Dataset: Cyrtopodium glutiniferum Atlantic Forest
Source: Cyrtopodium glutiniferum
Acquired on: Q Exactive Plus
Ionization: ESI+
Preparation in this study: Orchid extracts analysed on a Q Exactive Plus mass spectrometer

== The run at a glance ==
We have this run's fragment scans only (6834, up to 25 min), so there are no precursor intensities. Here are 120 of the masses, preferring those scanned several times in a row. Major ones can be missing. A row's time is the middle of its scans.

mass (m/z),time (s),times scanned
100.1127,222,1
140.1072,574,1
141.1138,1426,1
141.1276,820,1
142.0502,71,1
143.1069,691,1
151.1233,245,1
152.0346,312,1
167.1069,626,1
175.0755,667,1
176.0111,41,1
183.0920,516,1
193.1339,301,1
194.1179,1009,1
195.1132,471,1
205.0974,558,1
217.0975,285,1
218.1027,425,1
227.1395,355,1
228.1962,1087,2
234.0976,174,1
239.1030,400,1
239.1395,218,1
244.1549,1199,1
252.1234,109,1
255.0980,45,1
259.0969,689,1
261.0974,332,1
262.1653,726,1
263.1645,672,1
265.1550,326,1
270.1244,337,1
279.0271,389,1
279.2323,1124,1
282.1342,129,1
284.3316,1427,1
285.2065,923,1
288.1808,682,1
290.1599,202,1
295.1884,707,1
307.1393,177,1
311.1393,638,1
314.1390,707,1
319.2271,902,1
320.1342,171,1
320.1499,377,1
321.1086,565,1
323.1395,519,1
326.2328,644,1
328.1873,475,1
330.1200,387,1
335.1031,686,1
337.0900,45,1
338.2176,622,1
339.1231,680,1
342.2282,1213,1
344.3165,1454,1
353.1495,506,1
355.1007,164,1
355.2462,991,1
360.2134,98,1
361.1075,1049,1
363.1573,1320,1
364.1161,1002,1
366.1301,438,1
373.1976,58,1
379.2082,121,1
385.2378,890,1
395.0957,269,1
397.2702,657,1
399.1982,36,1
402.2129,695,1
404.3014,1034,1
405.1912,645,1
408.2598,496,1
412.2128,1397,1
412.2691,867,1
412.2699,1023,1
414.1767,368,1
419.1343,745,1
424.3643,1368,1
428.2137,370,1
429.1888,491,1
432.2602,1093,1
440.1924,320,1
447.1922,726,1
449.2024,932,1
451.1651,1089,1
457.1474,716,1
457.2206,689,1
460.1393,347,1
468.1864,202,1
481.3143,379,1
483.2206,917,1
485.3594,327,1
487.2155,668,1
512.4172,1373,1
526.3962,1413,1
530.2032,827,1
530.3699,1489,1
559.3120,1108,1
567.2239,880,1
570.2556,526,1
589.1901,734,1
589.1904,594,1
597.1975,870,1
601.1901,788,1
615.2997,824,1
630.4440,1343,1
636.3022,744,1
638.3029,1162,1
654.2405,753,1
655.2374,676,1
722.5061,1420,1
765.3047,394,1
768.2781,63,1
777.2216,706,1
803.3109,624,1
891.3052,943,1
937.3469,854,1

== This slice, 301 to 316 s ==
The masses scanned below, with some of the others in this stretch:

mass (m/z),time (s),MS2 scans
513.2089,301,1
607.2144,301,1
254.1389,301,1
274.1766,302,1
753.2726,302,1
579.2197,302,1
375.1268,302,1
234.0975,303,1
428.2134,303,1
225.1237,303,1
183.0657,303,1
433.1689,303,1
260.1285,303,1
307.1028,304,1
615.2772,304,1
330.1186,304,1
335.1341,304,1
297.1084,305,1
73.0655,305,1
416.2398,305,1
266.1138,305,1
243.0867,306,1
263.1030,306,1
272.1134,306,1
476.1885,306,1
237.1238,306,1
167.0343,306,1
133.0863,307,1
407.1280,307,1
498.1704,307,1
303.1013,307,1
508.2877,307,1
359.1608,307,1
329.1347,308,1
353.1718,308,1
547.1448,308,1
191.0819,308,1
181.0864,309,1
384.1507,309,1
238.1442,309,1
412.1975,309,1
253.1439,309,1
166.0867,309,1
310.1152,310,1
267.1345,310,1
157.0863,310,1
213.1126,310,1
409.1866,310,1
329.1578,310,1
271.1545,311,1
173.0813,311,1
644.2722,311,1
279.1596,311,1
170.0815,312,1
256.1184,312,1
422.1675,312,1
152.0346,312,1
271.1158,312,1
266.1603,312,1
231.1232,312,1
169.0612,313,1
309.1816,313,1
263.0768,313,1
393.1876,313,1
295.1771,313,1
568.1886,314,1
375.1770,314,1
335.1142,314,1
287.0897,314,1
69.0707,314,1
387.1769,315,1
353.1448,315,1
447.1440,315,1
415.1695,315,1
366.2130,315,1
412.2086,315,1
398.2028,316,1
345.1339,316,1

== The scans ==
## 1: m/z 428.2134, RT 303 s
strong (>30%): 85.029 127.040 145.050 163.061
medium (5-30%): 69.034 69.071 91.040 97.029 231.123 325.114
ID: Ion C17H34NO11+, likely [M+NH4]+ of C17H30O11; structure open. Likely class: Fatty Acyls.
Assigned peaks: 69.034: C4H5O+ | 69.071: C5H9+ | 85.029: C4H5O2+ | 91.040: C3H7O3+ | 97.029: C5H5O2+ | 127.040: C6H7O3+ | 145.050: C6H9O4+ | 163.061: C6H11O5+ | 231.123: C11H19O5+ | 325.114: C12H21O10+
Chance of each structure for C17H30O11 [M+NH4]+: CC(C)=CCOC1OC(COC2OC(CO)C(O)C(O)C2O)C(O)C(O)C1O: 0.35 | Lentztrehalose B, CC(C)=CCOC1C(CO)OC(OC2OC(CO)C(O)C(O)C2O)C(O)C1O: 0.03 | not listed: 0.62

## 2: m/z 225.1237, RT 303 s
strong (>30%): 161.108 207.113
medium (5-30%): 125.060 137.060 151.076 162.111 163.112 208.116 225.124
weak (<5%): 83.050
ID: Ion C11H17N2O3+, likely [M+H]+ of C11H16N2O3; structure open.
Assigned peaks: 83.050: C5H7O+ | 125.060: C7H9O2+ | 137.060: C8H9O2+ loss of C3H8N2O | 151.076: C9H11O2+ loss of C2H6N2O | 161.108: C10H13N2+ loss of CH2O2 + H2O | 207.113: C11H15N2O2+ loss of H2O | 225.124: precursor

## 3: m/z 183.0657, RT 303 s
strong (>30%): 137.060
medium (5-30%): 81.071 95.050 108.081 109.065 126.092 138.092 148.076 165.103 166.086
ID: Ion C9H11O4+, likely [M+H]+ of C9H10O4; structure open.
Assigned peaks: 81.071: C6H9+ | 95.050: C6H7O+ loss of C3H4O3 | 109.065: C7H9O+ loss of C2H2O3 | 137.060: C8H9O2+ loss of CH2O2

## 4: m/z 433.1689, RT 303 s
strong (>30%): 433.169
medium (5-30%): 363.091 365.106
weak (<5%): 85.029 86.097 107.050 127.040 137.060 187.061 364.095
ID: Elutes with scan 1, and together they fit one molecule, C17H30O11, as [M+NH4]+ there and [M+Na]+ here. The ion is then C17H30NaO11+.
Assigned peaks: 85.029: C4H5O2+ | 107.050: C7H7O+ | 127.040: C6H7O3+ | 137.060: C8H9O2+ | 187.061: C8H11O5+ | 363.091: C12H20NaO11+ loss of C5H10 | 433.169: precursor
Chance of each structure for C17H30O11 [M+Na]+: CC(C)=CCOC1OC(COC2OC(CO)C(O)C(O)C2O)C(O)C(O)C1O: 0.12 | C=CC(C)(C)OC1OC(COC2OC(CO)C(O)C(O)C2O)C(O)C(O)C1O (in silico): 0.06 | not listed: 0.82

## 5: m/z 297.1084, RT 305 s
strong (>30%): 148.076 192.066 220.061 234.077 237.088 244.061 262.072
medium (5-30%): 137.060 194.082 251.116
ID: Ion C13H17N2O6+, likely [M+H]+ of C13H16N2O6; structure open. Likely class: Carboxylic acids and derivatives.
Assigned peaks: 137.060: C8H9O2+ | 148.076: C9H10NO+ | 192.066: C10H10NO3+ | 194.082: C10H12NO3+ | 220.061: C11H10NO4+ loss of C2H7NO2 | 234.077: C12H12NO4+ loss of CH5NO2 | 237.088: C11H13N2O4+ loss of C2H4O2 | 244.061: C13H10NO4+ loss of 2 H2O + NH3 | 262.072: C13H12NO5+ loss of H2O + NH3
Chance of each structure for C13H16N2O6 [M+H]+: NC(=O)CC(NC(Cc1ccc(O)cc1)C(=O)O)C(=O)O: 0.13 | not listed: 0.87

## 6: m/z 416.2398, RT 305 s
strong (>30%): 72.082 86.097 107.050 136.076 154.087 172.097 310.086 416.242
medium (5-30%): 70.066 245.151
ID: Fragments with one fitting formula: 172.097 C8H14NO3+, 154.087 C8H12NO2+, 136.076 C8H10NO+, 107.050 C7H7O+, 86.097 C5H12N+, 70.066 C4H8N+. Possible markers: 136.076 (tyrosine immonium), 86.097 (leucine or isoleucine immonium), 70.066 (proline immonium). Tentative formulas, best first: C19H34N3O7+, score 0.45. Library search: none.

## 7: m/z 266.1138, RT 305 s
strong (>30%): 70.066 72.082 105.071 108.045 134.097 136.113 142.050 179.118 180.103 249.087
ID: Precursor loses NH3 to 249.087. Fragments with one fitting formula: 142.050 C6H8NO3+, 136.113 C9H14N+, 134.097 C9H12N+, 108.045 C6H6NO+, 105.071 C8H9+, 72.082 C4H10N+, 70.066 C4H8N+. Possible markers: 70.066 (proline immonium). No confident formula. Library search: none.

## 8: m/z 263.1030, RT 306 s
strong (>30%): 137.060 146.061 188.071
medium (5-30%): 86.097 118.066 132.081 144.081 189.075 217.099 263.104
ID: Ion C13H15N2O4+, likely [M+H]+ of C13H14N2O4; structure open. Likely class: Indoles and derivatives.
Assigned peaks: 118.066: C8H8N+ | 132.081: C9H10N+ | 137.060: C8H9O2+ | 144.081: C10H10N+ | 146.061: C9H8NO+ | 188.071: C11H10NO2+ loss of C2H5NO2 | 217.099: C12H13N2O2+ loss of CH2O2 | 263.104: precursor

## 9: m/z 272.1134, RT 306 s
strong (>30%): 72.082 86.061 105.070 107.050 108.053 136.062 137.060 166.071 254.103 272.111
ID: Precursor loses H2O to 254.103. Fragments with one fitting formula: 136.062 C5H6N5+, 107.050 C7H7O+, 105.070 C8H9+, 86.061 C4H8NO+, 72.082 C4H10N+. Possible markers: 136.062 (protonated adenine). No confident formula. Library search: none.

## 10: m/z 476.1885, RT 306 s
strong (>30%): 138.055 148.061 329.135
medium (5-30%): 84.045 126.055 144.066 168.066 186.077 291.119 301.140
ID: Level 3: C19H29N3O11 | [M+H]+ | (anNAM)-Ae or isomer | CC(=O)NC1C2OCC(O2)C(O)C1OC(C)C(=O)NC(C)C(=O)NC(CCC(=O)O)C(=O)O. (Carboxylic acids and derivatives).
Assigned peaks: 126.055: C6H8NO2+ | 138.055: C7H8NO2+ | 144.066: C6H10NO3+ | 148.061: C5H10NO4+ | 168.066: C8H10NO3+ | 186.077: C8H12NO4+ | 301.140: C13H21N2O6+ | 329.135: C14H21N2O7+

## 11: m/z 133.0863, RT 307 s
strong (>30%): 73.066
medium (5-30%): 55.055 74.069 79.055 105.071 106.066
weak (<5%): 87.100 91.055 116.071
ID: Ion C6H13O3+, likely [M+H]+ of C6H12O3; structure open.
Assigned peaks: 55.055: C4H7+ loss of C2H6O3 | 73.066: C4H9O+ loss of C2H4O2 | 79.055: C6H7+ loss of 3 H2O

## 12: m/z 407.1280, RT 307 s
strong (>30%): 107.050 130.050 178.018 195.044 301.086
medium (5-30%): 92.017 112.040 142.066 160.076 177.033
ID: Ion C19H23N2O6S+, likely [M+H]+ of C19H22N2O6S; structure open. Likely class: Carboxylic acids and derivatives.
Assigned peaks: 92.017: C2H6NOS+ | 107.050: C7H7O+ | 112.040: C5H6NO2+ | 130.050: C5H8NO3+ | 142.066: C10H8N+ | 160.076: C10H10NO+ | 178.018: C5H8NO4S+ | 301.086: C12H17N2O5S+

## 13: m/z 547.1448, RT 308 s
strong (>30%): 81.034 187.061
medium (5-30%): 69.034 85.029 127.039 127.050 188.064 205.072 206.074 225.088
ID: Fragments with one fitting formula: 127.039 C6H7O3+, 85.029 C4H5O2+, 81.034 C5H5O+, 69.034 C4H5O+. No confident formula. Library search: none.

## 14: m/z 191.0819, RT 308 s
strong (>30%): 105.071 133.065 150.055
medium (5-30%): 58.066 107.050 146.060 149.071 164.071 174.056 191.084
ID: Composition C10H11N2O2+; not identified further.
Assigned peaks: 105.071: C8H9+ loss of C2H2N2O2 | 107.050: C7H7O+ loss of C3H4N2O | 133.065: C9H9O+ loss of CH2N2O | 146.060: C9H8NO+ loss of CH3NO | 149.071: C8H9N2O+ loss of C2H2O | 150.055: C8H8NO2+ loss of C2H3N | 164.071: C9H10NO2+ loss of HCN | 174.056: C10H8NO2+ loss of NH3 | 191.084: precursor

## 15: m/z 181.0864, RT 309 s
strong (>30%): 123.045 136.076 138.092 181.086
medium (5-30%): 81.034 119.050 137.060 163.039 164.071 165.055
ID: Composition C10H13O3+; not identified further.

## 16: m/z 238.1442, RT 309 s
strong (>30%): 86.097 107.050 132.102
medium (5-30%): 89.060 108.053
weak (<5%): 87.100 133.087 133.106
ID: Ion C13H20NO3+, likely [M+H]+ of C13H19NO3; structure open. Likely class: Carboxylic acids and derivatives.
Assigned peaks: 86.097: C5H12N+ | 107.050: C7H7O+ | 132.102: C6H14NO2+

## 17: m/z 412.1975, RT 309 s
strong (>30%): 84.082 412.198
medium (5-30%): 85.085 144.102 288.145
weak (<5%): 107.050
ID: Best ion formula, uncertain: C20H30NO8+.
Assigned peaks: 84.082: C5H10N+ | 107.050: C7H7O+ | 144.102: C7H14NO2+ | 288.145: C13H22NO6+ | 412.198: precursor

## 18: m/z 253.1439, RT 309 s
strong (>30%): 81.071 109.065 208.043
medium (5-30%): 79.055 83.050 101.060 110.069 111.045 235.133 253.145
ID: Composition C14H21O4+; not identified further.
Assigned peaks: 79.055: C6H7+ | 81.071: C6H9+ | 83.050: C5H7O+ | 101.060: C5H9O2+ | 109.065: C7H9O+ | 111.045: C6H7O2+ | 253.145: precursor

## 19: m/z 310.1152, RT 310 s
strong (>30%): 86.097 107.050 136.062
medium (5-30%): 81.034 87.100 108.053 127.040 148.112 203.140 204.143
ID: Ion C12H16N5O5+, likely [M+H]+ of C12H15N5O5; structure open.
Assigned peaks: 81.034: C5H5O+ | 86.097: C5H12N+ | 107.050: C7H7O+ | 127.040: C6H7O3+ | 136.062: C5H6N5+ | 148.112: C10H14N+
Chance of each structure for C12H15N5O5 [M+H]+: CC(=O)OCC1OC(n2cnc3c(N)ncnc32)C(O)C1O: 0.14 | not listed: 0.86

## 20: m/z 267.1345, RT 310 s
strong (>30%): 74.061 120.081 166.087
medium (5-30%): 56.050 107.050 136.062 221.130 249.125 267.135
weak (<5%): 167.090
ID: H-Thr-Phe-OH, C13H18N2O4, [M+H]+, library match (level 2). SMILES CC(O)C(N)C(=O)NC(Cc1ccccc1)C(=O)O. (Carboxylic acids and derivatives).
Assigned peaks: 56.050: C3H6N+ | 74.061: C3H8NO+ | 120.081: C8H10N+ phenylalanine immonium | 166.087: C9H12NO2+ from *NC(Cc1ccccc1)C(=O)O | 221.130: C12H17N2O2+ loss of CH2O2 | 249.125: C13H17N2O3+ loss of H2O | 267.135: precursor

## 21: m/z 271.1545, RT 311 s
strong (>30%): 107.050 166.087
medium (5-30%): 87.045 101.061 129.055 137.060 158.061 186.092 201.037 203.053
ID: Composition C14H23O5+; not identified further. This ion alone may not settle the call.
Assigned peaks: 87.045: C4H7O2+ | 101.061: C5H9O2+ | 107.050: C7H7O+ | 129.055: C6H9O3+ | 137.060: C8H9O2+

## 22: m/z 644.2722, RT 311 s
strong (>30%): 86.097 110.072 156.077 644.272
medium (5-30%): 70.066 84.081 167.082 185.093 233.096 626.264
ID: Ion C26H42N7O10S+, likely [M+H]+ of C26H41N7O10S; structure open. Likely class: Carboxylic acids and derivatives.
Assigned peaks: 70.066: C4H8N+ | 84.081: C5H10N+ | 86.097: C5H12N+ | 110.072: C5H8N3+ | 156.077: C6H10N3O2+ | 167.082: C8H11N2O2+ | 185.093: C8H13N2O3+ | 233.096: C9H17N2O3S+ | 626.264: C26H40N7O9S+ loss of H2O | 644.272: precursor

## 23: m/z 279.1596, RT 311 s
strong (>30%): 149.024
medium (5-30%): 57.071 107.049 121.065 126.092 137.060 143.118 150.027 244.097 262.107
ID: Ion C16H23O4+, likely [M+H]+ of C16H22O4; structure open. Likely class: Benzene and substituted derivatives.
Assigned peaks: 57.071: C4H9+ | 107.049: C7H7O+ | 121.065: C8H9O+ | 137.060: C8H9O2+ | 149.024: C8H5O3+
Chance of each structure for C16H22O4 [M+H]+: Diisobutyl phthalate, CC(C)COC(=O)c1ccccc1C(=O)OCC(C)C: 0.09 | Octyl hydrogen phthalate, CCCCCCCCOC(=O)c1ccccc1C(=O)O: 0.08 | Dibutyl phthalate, CCCCOC(=O)c1ccccc1C(=O)OCCCC: 0.07 | not listed: 0.76

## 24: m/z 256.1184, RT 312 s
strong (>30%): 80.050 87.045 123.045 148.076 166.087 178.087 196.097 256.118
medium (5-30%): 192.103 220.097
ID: Composition C12H18NO5+; not identified further. A better scan would help confirm this.
Assigned peaks: 80.050: C5H6N+ | 87.045: C4H7O2+ | 123.045: C7H7O2+ | 148.076: C9H10NO+ | 166.087: C9H12NO2+ loss of C3H6O3 | 178.087: C10H12NO2+ loss of C2H6O3 | 192.103: C11H14NO2+ loss of CH2O2 + H2O | 196.097: C10H14NO3+ loss of C2H4O2 | 220.097: C12H14NO3+ loss of 2 H2O | 256.118: precursor
Chance of each structure for C12H17NO5 [M+H]+: Rubrobramide, CC(C)CC12NC(=O)C3(O)C(=O)CC(C)(OC13)O2: 0.12 | 2-(hexa-2,4-dienoylamino)hexanedioic acid, CC=CC=CC(=O)NC(CCCC(=O)O)C(=O)O: 0.05 | not listed: 0.83

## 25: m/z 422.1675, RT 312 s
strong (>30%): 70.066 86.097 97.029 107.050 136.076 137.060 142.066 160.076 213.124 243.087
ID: Fragments with one fitting formula: 160.076 C10H10NO+, 142.066 C10H8N+, 136.076 C8H10NO+, 107.050 C7H7O+, 97.029 C5H5O2+, 86.097 C5H12N+, 70.066 C4H8N+. Possible markers: 136.076 (tyrosine immonium), 86.097 (leucine or isoleucine immonium), 70.066 (proline immonium). Tentative formulas, best first: C17H28NO11+, score 0.19. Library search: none.

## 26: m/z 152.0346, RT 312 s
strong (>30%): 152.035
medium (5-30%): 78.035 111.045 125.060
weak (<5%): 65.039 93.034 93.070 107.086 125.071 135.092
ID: Best ion formula, uncertain: C7H6NO3+.

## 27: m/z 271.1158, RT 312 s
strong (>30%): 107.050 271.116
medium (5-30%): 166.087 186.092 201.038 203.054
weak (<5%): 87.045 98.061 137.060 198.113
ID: Best ion formula, uncertain: C11H20NaO6+.
Assigned peaks: 87.045: C4H7O2+ | 107.050: C7H7O+ | 137.060: C8H9O2+ | 201.038: C6H10NaO6+ loss of C5H10 | 203.054: C6H12NaO6+ loss of C5H8 | 271.116: precursor

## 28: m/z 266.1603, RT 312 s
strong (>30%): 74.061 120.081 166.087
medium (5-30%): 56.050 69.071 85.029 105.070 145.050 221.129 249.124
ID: Composition C11H24NO6+; not identified further.
Assigned peaks: 69.071: C5H9+ | 85.029: C4H5O2+ | 105.070: C8H9+ | 145.050: C6H9O4+ | 166.087: C9H12NO2+

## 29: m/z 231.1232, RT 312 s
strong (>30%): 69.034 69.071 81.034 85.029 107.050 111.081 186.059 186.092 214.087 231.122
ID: Precursor loses C6H10O5 to 69.071. Fragments with one fitting formula: 111.081 C7H11O+, 85.029 C4H5O2+, 81.034 C5H5O+, 69.071 C5H9+. No confident formula. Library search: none.

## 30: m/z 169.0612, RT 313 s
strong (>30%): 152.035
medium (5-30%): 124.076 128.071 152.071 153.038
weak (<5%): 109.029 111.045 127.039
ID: Composition C7H9N2O3+; not identified further.
Assigned peaks: 109.029: C6H5O2+ loss of CH4N2O | 111.045: C6H7O2+ loss of CH2N2O | 127.039: C6H7O3+ loss of CH2N2 | 152.035: C7H6NO3+ loss of NH3

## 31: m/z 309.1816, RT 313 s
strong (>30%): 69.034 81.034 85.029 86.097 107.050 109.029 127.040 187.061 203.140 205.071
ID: Fragments with one fitting formula: 127.040 C6H7O3+, 109.029 C6H5O2+, 107.050 C7H7O+, 86.097 C5H12N+, 85.029 C4H5O2+, 81.034 C5H5O+, 69.034 C4H5O+. Possible markers: 86.097 (leucine or isoleucine immonium). No confident formula. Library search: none.

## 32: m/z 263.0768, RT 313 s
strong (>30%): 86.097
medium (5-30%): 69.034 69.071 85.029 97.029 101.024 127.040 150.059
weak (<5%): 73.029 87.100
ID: Precursor loses C6H10O5 to 101.024. Fragments with one fitting formula: 127.040 C6H7O3+, 101.024 C4H5O3+, 97.029 C5H5O2+, 85.029 C4H5O2+, 69.071 C5H9+. No confident formula. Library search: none.

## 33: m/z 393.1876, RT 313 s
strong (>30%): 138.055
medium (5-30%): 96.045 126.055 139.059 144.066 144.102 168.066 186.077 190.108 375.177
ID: Ion C16H29N2O9+, likely [M+H]+ of C16H28N2O9; structure open.
Assigned peaks: 96.045: C5H6NO+ | 126.055: C6H8NO2+ | 138.055: C7H8NO2+ | 144.066: C6H10NO3+ | 144.102: C7H14NO2+ | 168.066: C8H10NO3+ | 186.077: C8H12NO4+ | 190.108: C8H16NO4+
Chance of each structure for C16H28N2O9 [M+H]+: CC(=O)NC1C(O)OC(CO)C(O)C1OC(C)C(=O)NC(C(=O)O)C(C)C (in silico): 0.10 | CC(=O)NC(C=O)C(OC(C)C(=O)NC(C(=O)O)C(C)C)C(O)C(O)CO (in silico): 0.03 | not listed: 0.87

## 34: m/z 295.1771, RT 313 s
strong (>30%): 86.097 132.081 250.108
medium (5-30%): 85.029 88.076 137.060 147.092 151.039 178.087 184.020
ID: Tentative formulas, best first: C14H23N4O3+, score 0.85. If right, neutral C14H22N4O3, [M+H]+. Under C14H23N4O3+: fragment formulas: 178.087 C10H12NO2+, 151.039 C8H7O3+, 147.092 C9H11N2+, 137.060 C8H9O2+, 132.081 C9H10N+, 88.076 C4H10NO+, 86.097 C5H12N+, 85.029 C4H5O2+. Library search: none.

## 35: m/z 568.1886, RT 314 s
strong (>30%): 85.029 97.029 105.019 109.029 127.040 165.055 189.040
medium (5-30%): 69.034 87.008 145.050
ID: Composition C22H34NO16+; not identified further. Likely class: Organooxygen compounds.
Assigned peaks: 69.034: C4H5O+ | 85.029: C4H5O2+ | 87.008: C3H3O3+ | 97.029: C5H5O2+ | 105.019: C3H5O4+ | 109.029: C6H5O2+ | 127.040: C6H7O3+ | 145.050: C6H9O4+ | 165.055: C9H9O3+ | 189.040: C7H9O6+

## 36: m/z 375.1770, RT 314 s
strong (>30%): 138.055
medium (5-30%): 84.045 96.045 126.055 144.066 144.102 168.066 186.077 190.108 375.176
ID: Comes out with scan 33, and together they fit one molecule, C16H28N2O9, as [M+H]+ there and [M+H-H2O]+ here. The ion is then C16H27N2O8+.
Assigned peaks: 84.045: C4H6NO+ | 96.045: C5H6NO+ | 126.055: C6H8NO2+ | 138.055: C7H8NO2+ | 144.066: C6H10NO3+ | 144.102: C7H14NO2+ | 168.066: C8H10NO3+ | 186.077: C8H12NO4+ | 190.108: C8H16NO4+ | 375.176: precursor

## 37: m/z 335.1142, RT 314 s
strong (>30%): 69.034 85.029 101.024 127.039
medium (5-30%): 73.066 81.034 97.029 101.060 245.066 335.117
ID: Fragments with one fitting formula: 127.039 C6H7O3+, 101.060 C5H9O2+, 101.024 C4H5O3+, 97.029 C5H5O2+, 85.029 C4H5O2+, 81.034 C5H5O+, 73.066 C4H9O+, 69.034 C4H5O+. Tentative formulas, best first: C18H15N4O3+, score 0.34. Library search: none.

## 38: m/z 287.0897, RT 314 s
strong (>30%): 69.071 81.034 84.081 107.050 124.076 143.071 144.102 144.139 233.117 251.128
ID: Fragments with one fitting formula: 144.102 C7H14NO2+, 143.071 C7H11O3+, 124.076 C7H10NO+, 107.050 C7H7O+, 84.081 C5H10N+, 81.034 C5H5O+, 69.071 C5H9+. Possible markers: 84.081 (lysine or pipecolate immonium). No confident formula. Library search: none.

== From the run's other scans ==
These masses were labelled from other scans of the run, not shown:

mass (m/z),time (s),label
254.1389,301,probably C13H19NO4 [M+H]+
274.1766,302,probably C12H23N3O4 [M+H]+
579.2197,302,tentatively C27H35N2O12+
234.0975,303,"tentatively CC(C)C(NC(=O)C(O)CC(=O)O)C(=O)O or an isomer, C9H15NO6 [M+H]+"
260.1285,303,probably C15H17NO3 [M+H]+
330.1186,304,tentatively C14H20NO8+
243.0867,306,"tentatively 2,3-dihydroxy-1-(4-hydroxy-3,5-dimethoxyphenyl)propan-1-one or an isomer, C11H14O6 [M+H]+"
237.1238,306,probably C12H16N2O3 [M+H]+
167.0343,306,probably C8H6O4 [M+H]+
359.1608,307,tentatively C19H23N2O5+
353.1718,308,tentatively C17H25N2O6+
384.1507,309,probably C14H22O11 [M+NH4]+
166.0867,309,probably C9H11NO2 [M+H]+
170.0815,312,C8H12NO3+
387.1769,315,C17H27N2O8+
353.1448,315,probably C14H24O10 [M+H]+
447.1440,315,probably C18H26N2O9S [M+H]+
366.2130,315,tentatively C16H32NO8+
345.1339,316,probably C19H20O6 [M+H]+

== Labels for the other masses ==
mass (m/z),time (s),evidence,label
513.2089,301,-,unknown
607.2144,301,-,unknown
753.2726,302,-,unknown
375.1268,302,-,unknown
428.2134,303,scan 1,probably C17H30O11 [M+NH4]+
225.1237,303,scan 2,probably C11H16N2O3 [M+H]+
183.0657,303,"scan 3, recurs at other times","probably C9H10O4 [M+H]+ (perhaps background, or a peak's tail)"
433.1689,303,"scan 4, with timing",probably [M+Na]+ of the molecule that gives 428.2134 (C17H30O11)
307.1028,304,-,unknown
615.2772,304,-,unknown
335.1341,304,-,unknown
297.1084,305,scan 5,probably C13H16N2O6 [M+H]+
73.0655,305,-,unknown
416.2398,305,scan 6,unknown
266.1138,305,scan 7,unknown
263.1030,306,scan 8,probably C13H14N2O4 [M+H]+
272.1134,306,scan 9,unknown
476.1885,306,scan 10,"tentatively (anNAM)-Ae or an isomer, C19H29N3O11 [M+H]+"
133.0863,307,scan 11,probably C6H12O3 [M+H]+
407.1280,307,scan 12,probably C19H22N2O6S [M+H]+
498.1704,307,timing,probably [M+Na]+ of the molecule that gives 476.1885 (tentatively (anNAM)-Ae or an isomer)
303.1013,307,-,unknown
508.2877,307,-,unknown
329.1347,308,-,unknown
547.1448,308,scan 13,unknown
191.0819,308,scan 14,C10H11N2O2+
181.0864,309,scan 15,probably C10H13O3+
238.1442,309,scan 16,probably C13H19NO3 [M+H]+
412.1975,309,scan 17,tentatively C20H30NO8+
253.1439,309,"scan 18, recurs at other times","C14H21O4+ (perhaps background, or a peak's tail)"
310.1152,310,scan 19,probably C12H15N5O5 [M+H]+
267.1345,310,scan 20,"putatively H-Thr-Phe-OH, C13H18N2O4 [M+H]+"
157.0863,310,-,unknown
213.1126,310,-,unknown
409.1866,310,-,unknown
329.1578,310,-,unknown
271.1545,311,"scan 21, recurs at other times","probably C14H23O5+ (perhaps background, or a peak's tail)"
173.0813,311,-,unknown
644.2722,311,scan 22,probably C26H41N7O10S [M+H]+
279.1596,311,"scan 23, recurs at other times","probably C16H22O4 [M+H]+ (perhaps background, or a peak's tail)"
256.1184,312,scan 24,probably C12H18NO5+
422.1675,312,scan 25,unknown
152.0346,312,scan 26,tentatively C7H6NO3+
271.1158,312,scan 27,tentatively C11H20NaO6+
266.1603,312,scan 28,C11H24NO6+
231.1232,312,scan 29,unknown
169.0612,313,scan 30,C7H9N2O3+
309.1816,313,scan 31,unknown
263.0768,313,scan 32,unknown
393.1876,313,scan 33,probably C16H28N2O9 [M+H]+
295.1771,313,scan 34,unknown
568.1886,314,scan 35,C22H34NO16+
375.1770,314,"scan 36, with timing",probably [M+H-H2O]+ of the molecule that gives 393.1876 (C16H28N2O9)
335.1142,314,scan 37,unknown
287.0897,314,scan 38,unknown
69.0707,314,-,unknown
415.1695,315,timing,probably [M+Na]+ of the molecule that gives 393.1876 (C16H28N2O9)
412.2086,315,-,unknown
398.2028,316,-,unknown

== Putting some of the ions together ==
- At 303 s, 2 masses probably come from one molecule, C17H30O11: 428.2134 [M+NH4]+ and 433.1689 [M+Na]+.
- At 306 s, 2 masses probably come from one molecule, tentatively (anNAM)-Ae or an isomer (C19H29N3O11): 476.1885 [M+H]+ and 498.1704 [M+Na]+.
- At 313 s, 3 masses probably come from one molecule, C16H28N2O9: 393.1876 [M+H]+, 415.1695 [M+Na]+ and 375.1770 [M+H-H2O]+.